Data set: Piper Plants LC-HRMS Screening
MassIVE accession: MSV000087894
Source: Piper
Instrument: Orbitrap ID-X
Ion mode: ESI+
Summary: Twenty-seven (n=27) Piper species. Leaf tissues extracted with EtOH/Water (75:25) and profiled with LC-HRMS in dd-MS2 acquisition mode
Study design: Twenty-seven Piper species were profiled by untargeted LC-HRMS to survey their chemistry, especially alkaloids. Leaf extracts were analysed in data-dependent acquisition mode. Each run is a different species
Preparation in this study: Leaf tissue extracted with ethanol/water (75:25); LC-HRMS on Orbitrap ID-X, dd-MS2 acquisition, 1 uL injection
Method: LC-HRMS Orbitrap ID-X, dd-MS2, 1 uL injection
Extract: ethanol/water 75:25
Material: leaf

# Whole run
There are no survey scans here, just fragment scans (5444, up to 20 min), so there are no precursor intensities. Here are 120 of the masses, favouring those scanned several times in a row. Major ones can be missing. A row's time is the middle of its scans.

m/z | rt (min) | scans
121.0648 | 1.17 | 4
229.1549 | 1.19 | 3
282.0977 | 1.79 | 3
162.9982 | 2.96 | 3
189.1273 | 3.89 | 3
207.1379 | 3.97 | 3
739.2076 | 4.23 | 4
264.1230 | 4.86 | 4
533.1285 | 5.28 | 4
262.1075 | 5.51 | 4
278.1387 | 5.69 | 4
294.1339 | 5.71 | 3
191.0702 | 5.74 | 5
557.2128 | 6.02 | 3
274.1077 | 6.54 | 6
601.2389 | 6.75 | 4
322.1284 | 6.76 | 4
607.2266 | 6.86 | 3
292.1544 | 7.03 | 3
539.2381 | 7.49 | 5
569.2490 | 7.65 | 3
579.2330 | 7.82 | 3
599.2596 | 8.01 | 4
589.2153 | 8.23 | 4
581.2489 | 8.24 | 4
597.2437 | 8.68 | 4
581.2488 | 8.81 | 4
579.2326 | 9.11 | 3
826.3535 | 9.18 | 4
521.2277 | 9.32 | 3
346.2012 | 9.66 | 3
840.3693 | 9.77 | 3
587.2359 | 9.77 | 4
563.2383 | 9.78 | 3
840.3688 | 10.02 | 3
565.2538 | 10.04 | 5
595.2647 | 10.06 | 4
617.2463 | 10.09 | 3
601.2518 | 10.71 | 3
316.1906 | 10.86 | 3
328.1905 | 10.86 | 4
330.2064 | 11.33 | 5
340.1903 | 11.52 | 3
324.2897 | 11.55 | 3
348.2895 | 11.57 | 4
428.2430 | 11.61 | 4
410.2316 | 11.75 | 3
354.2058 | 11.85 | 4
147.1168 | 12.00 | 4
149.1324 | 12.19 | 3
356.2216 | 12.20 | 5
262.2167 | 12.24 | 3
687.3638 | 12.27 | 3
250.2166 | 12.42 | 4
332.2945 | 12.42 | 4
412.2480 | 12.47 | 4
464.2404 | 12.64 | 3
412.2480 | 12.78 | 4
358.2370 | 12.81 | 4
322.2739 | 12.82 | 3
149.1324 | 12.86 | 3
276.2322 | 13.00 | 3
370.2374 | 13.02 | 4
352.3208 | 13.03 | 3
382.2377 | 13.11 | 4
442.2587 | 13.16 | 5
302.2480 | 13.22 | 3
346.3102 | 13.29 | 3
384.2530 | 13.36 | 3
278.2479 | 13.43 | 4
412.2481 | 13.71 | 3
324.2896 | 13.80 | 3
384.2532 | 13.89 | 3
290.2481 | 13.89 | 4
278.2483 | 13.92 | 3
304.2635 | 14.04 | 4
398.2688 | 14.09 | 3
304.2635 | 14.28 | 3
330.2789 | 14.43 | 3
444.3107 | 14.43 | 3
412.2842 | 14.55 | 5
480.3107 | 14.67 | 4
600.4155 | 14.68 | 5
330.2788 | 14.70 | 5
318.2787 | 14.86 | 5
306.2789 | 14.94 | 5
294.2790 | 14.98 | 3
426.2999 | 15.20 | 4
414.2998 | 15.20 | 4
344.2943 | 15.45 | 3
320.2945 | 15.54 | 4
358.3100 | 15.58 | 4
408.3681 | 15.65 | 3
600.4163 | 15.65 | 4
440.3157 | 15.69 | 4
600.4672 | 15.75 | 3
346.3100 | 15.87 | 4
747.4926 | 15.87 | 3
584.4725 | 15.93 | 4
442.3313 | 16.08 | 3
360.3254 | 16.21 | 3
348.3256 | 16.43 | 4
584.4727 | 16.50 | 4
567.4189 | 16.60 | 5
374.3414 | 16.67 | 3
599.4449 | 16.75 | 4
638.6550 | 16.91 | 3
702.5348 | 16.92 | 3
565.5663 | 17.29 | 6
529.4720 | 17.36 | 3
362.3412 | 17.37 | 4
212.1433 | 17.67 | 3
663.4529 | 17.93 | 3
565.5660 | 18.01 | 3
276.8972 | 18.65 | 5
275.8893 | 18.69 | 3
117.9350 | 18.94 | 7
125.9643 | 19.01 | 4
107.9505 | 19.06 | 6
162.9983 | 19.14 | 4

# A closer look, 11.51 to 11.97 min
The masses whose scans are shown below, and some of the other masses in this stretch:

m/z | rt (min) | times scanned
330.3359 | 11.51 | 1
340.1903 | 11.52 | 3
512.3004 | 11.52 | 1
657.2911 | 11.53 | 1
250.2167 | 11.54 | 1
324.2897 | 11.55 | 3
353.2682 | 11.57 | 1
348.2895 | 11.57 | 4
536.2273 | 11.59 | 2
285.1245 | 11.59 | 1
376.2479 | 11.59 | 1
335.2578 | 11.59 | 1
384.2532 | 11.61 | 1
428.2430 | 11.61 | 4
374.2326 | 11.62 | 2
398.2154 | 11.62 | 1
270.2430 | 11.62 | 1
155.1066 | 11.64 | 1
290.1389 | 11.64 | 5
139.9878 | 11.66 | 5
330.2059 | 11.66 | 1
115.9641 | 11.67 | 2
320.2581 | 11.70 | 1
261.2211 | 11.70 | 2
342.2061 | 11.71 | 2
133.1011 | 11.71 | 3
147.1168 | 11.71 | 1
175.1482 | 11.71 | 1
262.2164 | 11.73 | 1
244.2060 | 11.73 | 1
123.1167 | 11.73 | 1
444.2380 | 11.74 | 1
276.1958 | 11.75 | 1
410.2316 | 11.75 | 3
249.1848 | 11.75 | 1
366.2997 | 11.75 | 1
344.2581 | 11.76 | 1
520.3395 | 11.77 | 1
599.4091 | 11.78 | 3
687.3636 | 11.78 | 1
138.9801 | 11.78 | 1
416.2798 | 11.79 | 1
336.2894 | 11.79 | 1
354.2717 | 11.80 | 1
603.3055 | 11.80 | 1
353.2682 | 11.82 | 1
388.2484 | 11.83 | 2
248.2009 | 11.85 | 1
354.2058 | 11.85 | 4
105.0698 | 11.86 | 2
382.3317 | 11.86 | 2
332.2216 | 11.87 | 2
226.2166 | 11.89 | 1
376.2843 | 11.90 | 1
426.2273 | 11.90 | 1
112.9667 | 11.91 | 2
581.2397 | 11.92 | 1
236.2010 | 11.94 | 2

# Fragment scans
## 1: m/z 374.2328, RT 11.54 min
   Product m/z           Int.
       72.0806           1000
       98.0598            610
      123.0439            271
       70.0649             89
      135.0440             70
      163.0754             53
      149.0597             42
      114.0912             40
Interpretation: Ion formula C22H32NO4+; adduct and structure open. Likely class: Benzodioxoles.
Assigned peaks: 70.0649: C4H8N+; 72.0806: C4H10N+; 98.0598: C5H8NO+; 114.0912: C6H12NO+; 123.0439: C7H7O2+; 135.0440: C8H7O2+; 149.0597: C9H9O2+; 163.0754: C10H11O2+

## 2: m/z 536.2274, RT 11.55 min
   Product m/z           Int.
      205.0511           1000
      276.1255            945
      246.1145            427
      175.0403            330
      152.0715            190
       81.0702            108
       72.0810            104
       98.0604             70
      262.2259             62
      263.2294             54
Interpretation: By mass alone: 98.0604 C5H8NO+, 81.0702 C6H9+, 72.0810 C4H10N+. No confident formula. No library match.

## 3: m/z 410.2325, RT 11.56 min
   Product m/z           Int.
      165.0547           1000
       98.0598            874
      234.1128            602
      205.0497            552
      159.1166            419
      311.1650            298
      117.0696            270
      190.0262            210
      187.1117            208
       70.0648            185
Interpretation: Best ion formula, uncertain: C25H32NO4+.
Assigned peaks: 70.0648: C4H8N+; 98.0598: C5H8NO+; 117.0696: C9H9+; 159.1166: C12H15+; 165.0547: C9H9O3+; 187.1117: C13H15O+; 190.0262: C10H6O4+•; 205.0497: C11H9O4+; 234.1128: C13H16NO3+ loss of C12H16O; 311.1650: C23H21N+•

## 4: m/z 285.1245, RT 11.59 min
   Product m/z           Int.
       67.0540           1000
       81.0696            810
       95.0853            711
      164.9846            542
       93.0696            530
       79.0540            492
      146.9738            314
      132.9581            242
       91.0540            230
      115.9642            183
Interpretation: By mass alone: 95.0853 C7H11+, 93.0696 C7H9+, 91.0540 C7H7+, 81.0696 C6H9+, 79.0540 C6H7+, 67.0540 C5H7+. Candidate ion formulas, none certain: C14H22O4P+ 0.09. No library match.

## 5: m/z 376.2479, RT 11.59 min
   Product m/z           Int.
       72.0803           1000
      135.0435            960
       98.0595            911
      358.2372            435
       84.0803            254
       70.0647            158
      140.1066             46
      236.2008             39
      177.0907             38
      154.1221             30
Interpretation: C22H34NO4+; most likely C22H33NO4 as [M+H]+. No structure assigned. Likely class: Benzodioxoles.
Assigned peaks: 70.0647: C4H8N+; 72.0803: C4H10N+; 84.0803: C5H10N+; 98.0595: C5H8NO+; 135.0435: C8H7O2+; 140.1066: C8H14NO+; 358.2372: C22H32NO3+ loss of H2O

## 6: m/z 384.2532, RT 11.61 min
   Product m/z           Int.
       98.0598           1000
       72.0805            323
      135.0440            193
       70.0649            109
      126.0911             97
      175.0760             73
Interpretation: Ion formula C24H34NO3+; adduct and structure open. Likely class: Benzodioxoles.
Assigned peaks: 70.0649: C4H8N+; 72.0805: C4H10N+; 98.0598: C5H8NO+; 126.0911: C7H12NO+; 135.0440: C8H7O2+

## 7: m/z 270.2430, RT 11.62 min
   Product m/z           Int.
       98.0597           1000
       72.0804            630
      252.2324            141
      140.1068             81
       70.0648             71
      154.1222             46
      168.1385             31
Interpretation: C16H32NO2+; most likely C16H31NO2 as [M+H]+. No structure assigned.
Assigned peaks: 70.0648: C4H8N+; 72.0804: C4H10N+ loss of C12H22O2; 98.0597: C5H8NO+ loss of C11H24O; 140.1068: C8H14NO+ loss of C8H18O; 154.1222: C9H16NO+ loss of C7H16O; 252.2324: C16H30NO+ loss of H2O
Possible structures for C16H31NO2 [M+H]+ (probability): 12% O=C(CCCCCCCCCCCO)N1CCCC1 (in silico); 4% 3-hydroxy-1-pyrrolidin-1-yldodecan-1-one, CCCCCCCCCC(O)CC(=O)N1CCCC1 (in silico); 84% not listed

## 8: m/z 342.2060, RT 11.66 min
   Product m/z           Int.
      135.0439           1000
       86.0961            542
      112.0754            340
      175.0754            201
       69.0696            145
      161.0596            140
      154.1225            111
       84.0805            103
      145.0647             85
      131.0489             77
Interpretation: [M+H]+ of Pipernonaline (C21H27NO3); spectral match. O=C(C=CCCCCC=Cc1ccc2c(c1)OCO2)N1CCCCC1. Belongs to Benzodioxoles.
Assigned peaks: 69.0696: C5H9+; 84.0805: C5H10N+ tetrahydropyridinium (piperidine type); 86.0961: C5H12N+ from *N1CCCCC1; 112.0754: C6H10NO+ from *C(=O)N1CCCCC1; 131.0489: C9H7O+; 135.0439: C8H7O2+; 145.0647: C10H9O+ loss of C11H19NO2; 154.1225: C9H16NO+ from *CC=CC(=O)N1CCCCC1; 161.0596: C10H9O2+ from *CC=Cc1ccc2c(c1)OCO2; 175.0754: C11H11O2+ from *CCC=Cc1ccc2c(c1)OCO2

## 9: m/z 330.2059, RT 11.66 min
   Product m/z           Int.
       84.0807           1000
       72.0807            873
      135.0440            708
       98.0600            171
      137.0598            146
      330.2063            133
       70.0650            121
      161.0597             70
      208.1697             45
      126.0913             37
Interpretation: Level 3: related to the [M+H]+ ion of Piperolein B, O=C(CCCCCCC=Cc1ccc2c(c1)OCO2)N1CCCCC1, with -CH2 (-14.0157 Da). That gives C20H27NO3 ([M+H]+). The scaffold is a hypothesis.
Assigned peaks: 70.0650: C4H8N+; 72.0807: C4H10N+; 84.0807: C5H10N+; 98.0600: C5H8NO+; 126.0913: C7H12NO+; 135.0440: C8H7O2+ loss of C12H21NO; 161.0597: C10H9O2+ loss of C10H19NO; 208.1697: C13H22NO+ loss of C7H6O2; 330.2063: C20H28NO3+ precursor

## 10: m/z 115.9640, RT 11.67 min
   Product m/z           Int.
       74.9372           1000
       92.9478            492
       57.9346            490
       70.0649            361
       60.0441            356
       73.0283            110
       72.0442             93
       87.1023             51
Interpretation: Probably not a sample metabolite as such: nickel adduct ion, NiC2H4NO+.

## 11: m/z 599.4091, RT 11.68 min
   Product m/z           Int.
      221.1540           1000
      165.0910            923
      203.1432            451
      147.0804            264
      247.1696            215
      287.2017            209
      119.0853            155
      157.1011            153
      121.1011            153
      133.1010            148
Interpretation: Best ion formula, uncertain: C40H55O4+.
Assigned peaks: 119.0853: C9H11+; 121.1011: C9H13+; 133.1010: C10H13+; 147.0804: C10H11O+; 157.1011: C12H13+; 165.0910: C10H13O2+; 203.1432: C14H19O+; 221.1540: C14H21O2+; 247.1696: C16H23O2+

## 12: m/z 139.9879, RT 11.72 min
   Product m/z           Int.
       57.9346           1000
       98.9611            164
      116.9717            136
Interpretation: Likely inorganic or metal-containing ion.

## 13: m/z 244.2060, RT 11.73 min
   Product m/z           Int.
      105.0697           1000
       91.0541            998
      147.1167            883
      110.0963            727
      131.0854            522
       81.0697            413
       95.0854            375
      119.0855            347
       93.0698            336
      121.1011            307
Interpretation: Ion formula C17H26N+; adduct and structure open.
Assigned peaks: 81.0697: C6H9+ loss of C11H17N; 91.0541: C7H7+ loss of C10H19N; 93.0698: C7H9+ loss of C10H17N; 95.0854: C7H11+ loss of C10H15N; 105.0697: C8H9+ loss of C9H17N; 110.0963: C7H12N+ loss of C10H14; 119.0855: C9H11+ loss of C8H15N; 121.1011: C9H13+ loss of C8H13N; 131.0854: C10H11+ loss of C7H15N; 147.1167: C11H15+ loss of C6H11N

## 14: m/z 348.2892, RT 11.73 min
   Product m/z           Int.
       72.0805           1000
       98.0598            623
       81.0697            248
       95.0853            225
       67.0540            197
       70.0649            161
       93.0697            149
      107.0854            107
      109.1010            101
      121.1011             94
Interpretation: Ion formula C22H38NO2+; adduct and structure open.
Assigned peaks: 67.0540: C5H7+; 70.0649: C4H8N+; 72.0805: C4H10N+; 81.0697: C6H9+; 93.0697: C7H9+; 95.0853: C7H11+; 98.0598: C5H8NO+; 107.0854: C8H11+; 109.1010: C8H13+; 121.1011: C9H13+

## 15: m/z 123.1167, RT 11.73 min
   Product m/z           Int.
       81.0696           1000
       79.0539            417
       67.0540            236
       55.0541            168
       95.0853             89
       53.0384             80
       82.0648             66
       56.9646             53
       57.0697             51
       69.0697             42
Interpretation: Ion formula C9H15+; adduct and structure open.
Assigned peaks: 53.0384: C4H5+ loss of C5H10; 55.0541: C4H7+ loss of C5H8; 57.0697: C4H9+ loss of C5H6; 67.0540: C5H7+ loss of C4H8; 69.0697: C5H9+ loss of C4H6; 79.0539: C6H7+ loss of C3H8; 81.0696: C6H9+ loss of C3H6; 95.0853: C7H11+ loss of C2H4

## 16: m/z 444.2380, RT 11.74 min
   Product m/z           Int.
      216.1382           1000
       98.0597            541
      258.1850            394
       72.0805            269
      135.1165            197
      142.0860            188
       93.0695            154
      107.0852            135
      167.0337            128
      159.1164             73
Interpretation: Best ion formula, uncertain: C25H34NO6+. This ion alone may not settle the call.
Assigned peaks: 72.0805: C4H10N+; 93.0695: C7H9+; 98.0597: C5H8NO+; 107.0852: C8H11+; 135.1165: C10H15+; 142.0860: C7H12NO2+; 159.1164: C12H15+; 167.0337: C8H7O4+; 216.1382: C14H18NO+; 258.1850: C17H24NO+ loss of C8H10O5

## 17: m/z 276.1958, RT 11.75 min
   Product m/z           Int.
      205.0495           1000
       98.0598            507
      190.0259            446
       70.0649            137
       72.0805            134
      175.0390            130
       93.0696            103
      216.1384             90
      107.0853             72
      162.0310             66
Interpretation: Best ion formula, uncertain: C17H26NO2+. Some main peaks are unassigned, so the spectrum may be mixed.

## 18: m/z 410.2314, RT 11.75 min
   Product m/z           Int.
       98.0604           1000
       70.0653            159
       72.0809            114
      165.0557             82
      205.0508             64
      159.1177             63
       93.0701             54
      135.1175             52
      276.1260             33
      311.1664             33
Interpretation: C23H33NNaO4+; most likely C23H33NO4 as [M+Na]+. No structure assigned. Likely class: Benzodioxoles. This ion alone may not settle the call.
Assigned peaks: 70.0653: C4H8N+; 72.0809: C4H10N+; 93.0701: C7H9+; 98.0604: C5H8NO+; 135.1175: C10H15+

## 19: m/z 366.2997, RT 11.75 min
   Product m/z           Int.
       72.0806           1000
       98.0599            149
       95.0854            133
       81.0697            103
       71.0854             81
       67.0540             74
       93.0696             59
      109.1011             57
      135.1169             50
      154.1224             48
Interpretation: C22H40NO3+; most likely C22H39NO3 as [M+H]+. No structure assigned.
Assigned peaks: 67.0540: C5H7+; 71.0854: C5H11+; 72.0806: C4H10N+; 81.0697: C6H9+; 93.0696: C7H9+; 95.0854: C7H11+; 98.0599: C5H8NO+; 109.1011: C8H13+; 135.1169: C10H15+; 154.1224: C9H16NO+

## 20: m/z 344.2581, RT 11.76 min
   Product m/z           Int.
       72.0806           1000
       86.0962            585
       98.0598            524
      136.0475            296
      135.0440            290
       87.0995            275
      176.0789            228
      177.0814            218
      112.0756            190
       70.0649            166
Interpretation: Best ion formula, uncertain: C22H34NO2+.
Assigned peaks: 70.0649: C4H8N+; 72.0806: C4H10N+; 86.0962: C5H12N+; 98.0598: C5H8NO+; 112.0756: C6H10NO+; 135.0440: C8H7O2+

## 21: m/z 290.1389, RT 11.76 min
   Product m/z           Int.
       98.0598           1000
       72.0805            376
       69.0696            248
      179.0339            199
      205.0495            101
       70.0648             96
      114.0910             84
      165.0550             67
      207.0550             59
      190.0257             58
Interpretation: Best ion formula, uncertain: C16H20NO4+.
Assigned peaks: 69.0696: C5H9+; 70.0648: C4H8N+; 72.0805: C4H10N+; 98.0598: C5H8NO+ loss of C11H12O3; 114.0910: C6H12NO+ loss of C10H8O3; 165.0550: C9H9O3+ loss of C7H11NO; 179.0339: C9H7O4+ loss of C7H13N; 205.0495: C11H9O4+ loss of C5H11N

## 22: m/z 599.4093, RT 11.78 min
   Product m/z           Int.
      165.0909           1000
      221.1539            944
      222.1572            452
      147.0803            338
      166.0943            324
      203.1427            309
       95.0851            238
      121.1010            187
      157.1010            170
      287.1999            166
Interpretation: Best ion formula, uncertain: C40H55O4+.
Assigned peaks: 95.0851: C7H11+; 121.1010: C9H13+; 147.0803: C10H11O+; 157.1010: C12H13+; 165.0909: C10H13O2+; 203.1427: C14H19O+; 221.1539: C14H21O2+; 287.1999: C19H27O2+

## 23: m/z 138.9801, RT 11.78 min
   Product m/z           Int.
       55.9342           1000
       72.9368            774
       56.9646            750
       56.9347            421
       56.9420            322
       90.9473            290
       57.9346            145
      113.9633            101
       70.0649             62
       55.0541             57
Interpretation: Likely inorganic or metal-containing ion.

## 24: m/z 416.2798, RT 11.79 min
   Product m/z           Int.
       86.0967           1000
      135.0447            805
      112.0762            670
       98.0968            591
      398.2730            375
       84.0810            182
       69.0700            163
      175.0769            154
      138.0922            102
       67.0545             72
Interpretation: C25H38NO4+; most likely C25H37NO4 as [M+H]+. No structure assigned. Likely class: Benzodioxoles.
Assigned peaks: 67.0545: C5H7+; 69.0700: C5H9+; 84.0810: C5H10N+; 86.0967: C5H12N+; 98.0968: C6H12N+; 112.0762: C6H10NO+; 135.0447: C8H7O2+

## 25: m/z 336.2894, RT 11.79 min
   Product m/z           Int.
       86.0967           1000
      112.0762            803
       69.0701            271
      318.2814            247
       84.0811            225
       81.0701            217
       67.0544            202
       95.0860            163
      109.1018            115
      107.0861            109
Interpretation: Tentatively the lipid FA 16:2;O amide of piperidine (C21H37NO2, [M+H]+).
Assigned peaks: 67.0544: C5H7+; 69.0701: C5H9+; 81.0701: C6H9+; 84.0811: C5H10N+; 86.0967: C5H12N+; 95.0860: C7H11+; 107.0861: C8H11+; 109.1018: C8H13+; 112.0762: C6H10NO+

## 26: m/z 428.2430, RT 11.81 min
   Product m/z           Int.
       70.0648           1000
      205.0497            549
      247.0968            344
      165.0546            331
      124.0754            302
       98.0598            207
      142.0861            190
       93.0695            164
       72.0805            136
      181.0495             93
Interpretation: Ion formula C25H34NO5+; adduct and structure open.
Assigned peaks: 70.0648: C4H8N+; 72.0805: C4H10N+; 93.0695: C7H9+; 98.0598: C5H8NO+; 124.0754: C7H10NO+; 142.0861: C7H12NO2+; 165.0546: C9H9O3+; 181.0495: C9H9O4+; 205.0497: C11H9O4+; 247.0968: C14H15O4+ loss of C11H19NO

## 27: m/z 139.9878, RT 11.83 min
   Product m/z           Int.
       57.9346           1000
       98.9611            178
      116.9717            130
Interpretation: Likely inorganic or metal-containing ion.

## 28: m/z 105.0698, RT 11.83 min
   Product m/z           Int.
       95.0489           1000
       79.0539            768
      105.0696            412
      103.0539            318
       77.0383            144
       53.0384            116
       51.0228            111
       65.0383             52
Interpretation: Ion formula C8H9+; adduct and structure open.

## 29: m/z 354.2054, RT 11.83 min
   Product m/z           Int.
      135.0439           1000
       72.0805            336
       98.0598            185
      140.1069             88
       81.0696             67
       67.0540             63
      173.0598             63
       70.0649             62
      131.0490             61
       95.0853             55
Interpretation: Ion formula C22H28NO3+; adduct and structure open. Likely class: Benzodioxoles.
Assigned peaks: 67.0540: C5H7+; 70.0649: C4H8N+; 72.0805: C4H10N+; 81.0696: C6H9+; 95.0853: C7H11+; 98.0598: C5H8NO+; 131.0490: C9H7O+; 135.0439: C8H7O2+; 140.1069: C8H14NO+; 173.0598: C11H9O2+ loss of C11H19NO

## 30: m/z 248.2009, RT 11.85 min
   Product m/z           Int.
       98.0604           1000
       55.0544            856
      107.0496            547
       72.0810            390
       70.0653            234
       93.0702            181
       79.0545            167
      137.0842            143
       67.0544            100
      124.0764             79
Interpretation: C16H26NO+; most likely C16H25NO as [M+H]+. No structure assigned.
Assigned peaks: 55.0544: C4H7+ loss of C12H19NO; 67.0544: C5H7+ loss of C11H19NO; 70.0653: C4H8N+ loss of C12H18O; 72.0810: C4H10N+ loss of C12H16O; 79.0545: C6H7+ loss of C10H19NO; 93.0702: C7H9+ loss of C9H17NO; 98.0604: C5H8NO+ loss of C11H18; 107.0496: C7H7O+ loss of C9H19N; 124.0764: C7H10NO+ loss of C9H16; 137.0842: C8H11NO+•

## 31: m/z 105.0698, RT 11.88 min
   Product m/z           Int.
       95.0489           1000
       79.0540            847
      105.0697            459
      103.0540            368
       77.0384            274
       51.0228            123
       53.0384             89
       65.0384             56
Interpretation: Ion formula C8H9+; adduct and structure open.

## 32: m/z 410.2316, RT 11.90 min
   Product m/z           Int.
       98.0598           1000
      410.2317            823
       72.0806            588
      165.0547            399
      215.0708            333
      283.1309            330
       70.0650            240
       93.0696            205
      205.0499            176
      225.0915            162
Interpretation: C23H33NNaO4+; most likely C23H33NO4 as [M+Na]+. No structure assigned. Likely class: Benzodioxoles. This ion alone may not settle the call.
Assigned peaks: 70.0650: C4H8N+; 72.0806: C4H10N+; 93.0696: C7H9+; 98.0598: C5H8NO+; 165.0547: C9H9O3+; 205.0499: C11H9O4+; 215.0708: C13H11O3+ loss of C10H22NNaO; 225.0915: C15H13O2+; 283.1309: C16H20NaO3+ loss of C7H13NO; 410.2317: C23H33NNaO4+ precursor

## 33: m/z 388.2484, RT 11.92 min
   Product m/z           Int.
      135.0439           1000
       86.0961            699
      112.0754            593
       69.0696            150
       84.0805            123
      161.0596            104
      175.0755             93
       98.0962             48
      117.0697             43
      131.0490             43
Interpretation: Comes out with scan 18, and together they fit one molecule, C23H33NO4, as [M+Na]+ there and [M+H]+ here. That would make the ion C23H34NO4+.
Assigned peaks: 69.0696: C5H9+; 84.0805: C5H10N+; 86.0961: C5H12N+; 98.0962: C6H12N+; 112.0754: C6H10NO+; 117.0697: C9H9+; 131.0490: C9H7O+; 135.0439: C8H7O2+; 161.0596: C10H9O2+; 175.0755: C11H11O2+

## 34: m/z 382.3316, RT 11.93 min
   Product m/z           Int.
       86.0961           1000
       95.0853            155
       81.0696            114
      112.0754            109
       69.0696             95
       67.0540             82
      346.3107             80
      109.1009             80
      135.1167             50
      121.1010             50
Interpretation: C23H44NO3+; most likely C23H43NO3 as [M+H]+. No structure assigned.
Assigned peaks: 67.0540: C5H7+; 69.0696: C5H9+; 81.0696: C6H9+; 86.0961: C5H12N+; 95.0853: C7H11+; 109.1009: C8H13+; 112.0754: C6H10NO+; 121.1010: C9H13+; 135.1167: C10H15+; 346.3107: C23H40NO+ loss of 2 H2O

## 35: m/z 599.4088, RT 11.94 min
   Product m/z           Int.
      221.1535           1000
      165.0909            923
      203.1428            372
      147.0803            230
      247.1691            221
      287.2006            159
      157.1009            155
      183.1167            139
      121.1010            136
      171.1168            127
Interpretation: Best ion formula, uncertain: C40H55O4+.
Assigned peaks: 121.1010: C9H13+; 147.0803: C10H11O+; 157.1009: C12H13+; 165.0909: C10H13O2+; 171.1168: C13H15+; 183.1167: C14H15+; 203.1428: C14H19O+; 221.1535: C14H21O2+; 247.1691: C16H23O2+; 287.2006: C19H27O2+

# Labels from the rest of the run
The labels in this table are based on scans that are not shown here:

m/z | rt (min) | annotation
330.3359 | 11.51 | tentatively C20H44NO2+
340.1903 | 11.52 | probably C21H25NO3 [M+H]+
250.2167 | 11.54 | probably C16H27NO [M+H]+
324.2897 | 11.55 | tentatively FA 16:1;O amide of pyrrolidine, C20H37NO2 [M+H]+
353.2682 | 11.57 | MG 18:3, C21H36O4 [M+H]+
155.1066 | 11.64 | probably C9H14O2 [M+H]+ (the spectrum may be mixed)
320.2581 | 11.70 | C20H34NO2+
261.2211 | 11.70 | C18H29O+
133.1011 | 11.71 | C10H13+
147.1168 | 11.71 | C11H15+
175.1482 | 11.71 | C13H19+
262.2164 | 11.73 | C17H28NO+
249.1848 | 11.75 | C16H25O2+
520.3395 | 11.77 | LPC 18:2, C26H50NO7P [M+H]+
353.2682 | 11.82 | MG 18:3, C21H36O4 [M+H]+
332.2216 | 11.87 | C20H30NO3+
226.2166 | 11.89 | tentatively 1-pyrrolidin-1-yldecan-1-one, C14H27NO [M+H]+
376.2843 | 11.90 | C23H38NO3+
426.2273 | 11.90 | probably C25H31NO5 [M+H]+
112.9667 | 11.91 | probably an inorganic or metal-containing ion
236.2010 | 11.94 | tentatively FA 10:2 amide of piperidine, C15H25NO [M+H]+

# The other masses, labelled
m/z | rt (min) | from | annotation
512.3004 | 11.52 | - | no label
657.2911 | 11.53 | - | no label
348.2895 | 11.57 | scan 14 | C22H38NO2+
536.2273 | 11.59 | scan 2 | no label
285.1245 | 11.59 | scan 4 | no label
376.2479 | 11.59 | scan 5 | probably C22H33NO4 [M+H]+
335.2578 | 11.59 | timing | probably [M+H-H2O]+ of the molecule that gives 353.2682 (MG 18:3)
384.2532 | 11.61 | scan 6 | C24H34NO3+
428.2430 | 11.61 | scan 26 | C25H34NO5+
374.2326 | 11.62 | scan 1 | C22H32NO4+
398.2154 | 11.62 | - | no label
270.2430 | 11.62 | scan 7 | probably C16H31NO2 [M+H]+
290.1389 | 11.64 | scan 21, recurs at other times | tentatively C16H20NO4+ (perhaps background, or a peak's tail)
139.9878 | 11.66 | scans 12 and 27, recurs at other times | probably an inorganic or metal-containing ion (perhaps background, or a peak's tail)
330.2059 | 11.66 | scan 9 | probably C20H27NO3 [M+H]+
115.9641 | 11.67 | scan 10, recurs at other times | probably a nickel adduct ion (perhaps background, or a peak's tail)
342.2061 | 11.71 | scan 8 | putatively Pipernonaline, C21H27NO3 [M+H]+
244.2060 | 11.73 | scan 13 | C17H26N+
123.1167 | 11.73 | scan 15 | C9H15+
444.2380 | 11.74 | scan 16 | tentatively C25H34NO6+
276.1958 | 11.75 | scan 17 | tentatively C17H26NO2+ (the spectrum may be mixed)
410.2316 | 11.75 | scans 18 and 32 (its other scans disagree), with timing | probably [M+Na]+ of the molecule that gives 388.2484 (C23H33NO4)
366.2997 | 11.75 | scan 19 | probably C22H39NO3 [M+H]+
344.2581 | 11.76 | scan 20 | tentatively C22H34NO2+
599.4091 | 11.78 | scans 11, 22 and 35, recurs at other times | tentatively C40H55O4+ (perhaps background, or a peak's tail)
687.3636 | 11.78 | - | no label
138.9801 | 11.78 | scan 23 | probably an inorganic or metal-containing ion
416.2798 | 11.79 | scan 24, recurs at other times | probably C25H37NO4 [M+H]+ (perhaps background, or a peak's tail)
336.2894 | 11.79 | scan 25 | tentatively FA 16:2;O amide of piperidine, C21H37NO2 [M+H]+
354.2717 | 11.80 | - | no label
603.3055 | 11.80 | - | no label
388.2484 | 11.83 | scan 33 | probably C23H33NO4 [M+H]+
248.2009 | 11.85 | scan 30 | probably C16H25NO [M+H]+
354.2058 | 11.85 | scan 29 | C22H28NO3+
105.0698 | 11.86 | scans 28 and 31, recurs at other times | probably C8H9+ (perhaps background, or a peak's tail)
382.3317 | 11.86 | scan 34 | probably C23H43NO3 [M+H]+
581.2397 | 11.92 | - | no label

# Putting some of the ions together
- At 11.57 min, 2 masses probably come from one molecule, MG 18:3 (C21H36O4): 353.2682 [M+H]+ and 335.2578 [M+H-H2O]+.
- At 11.83 min, 2 masses probably come from one molecule, C23H33NO4: 388.2484 [M+H]+ and 410.2316 [M+Na]+.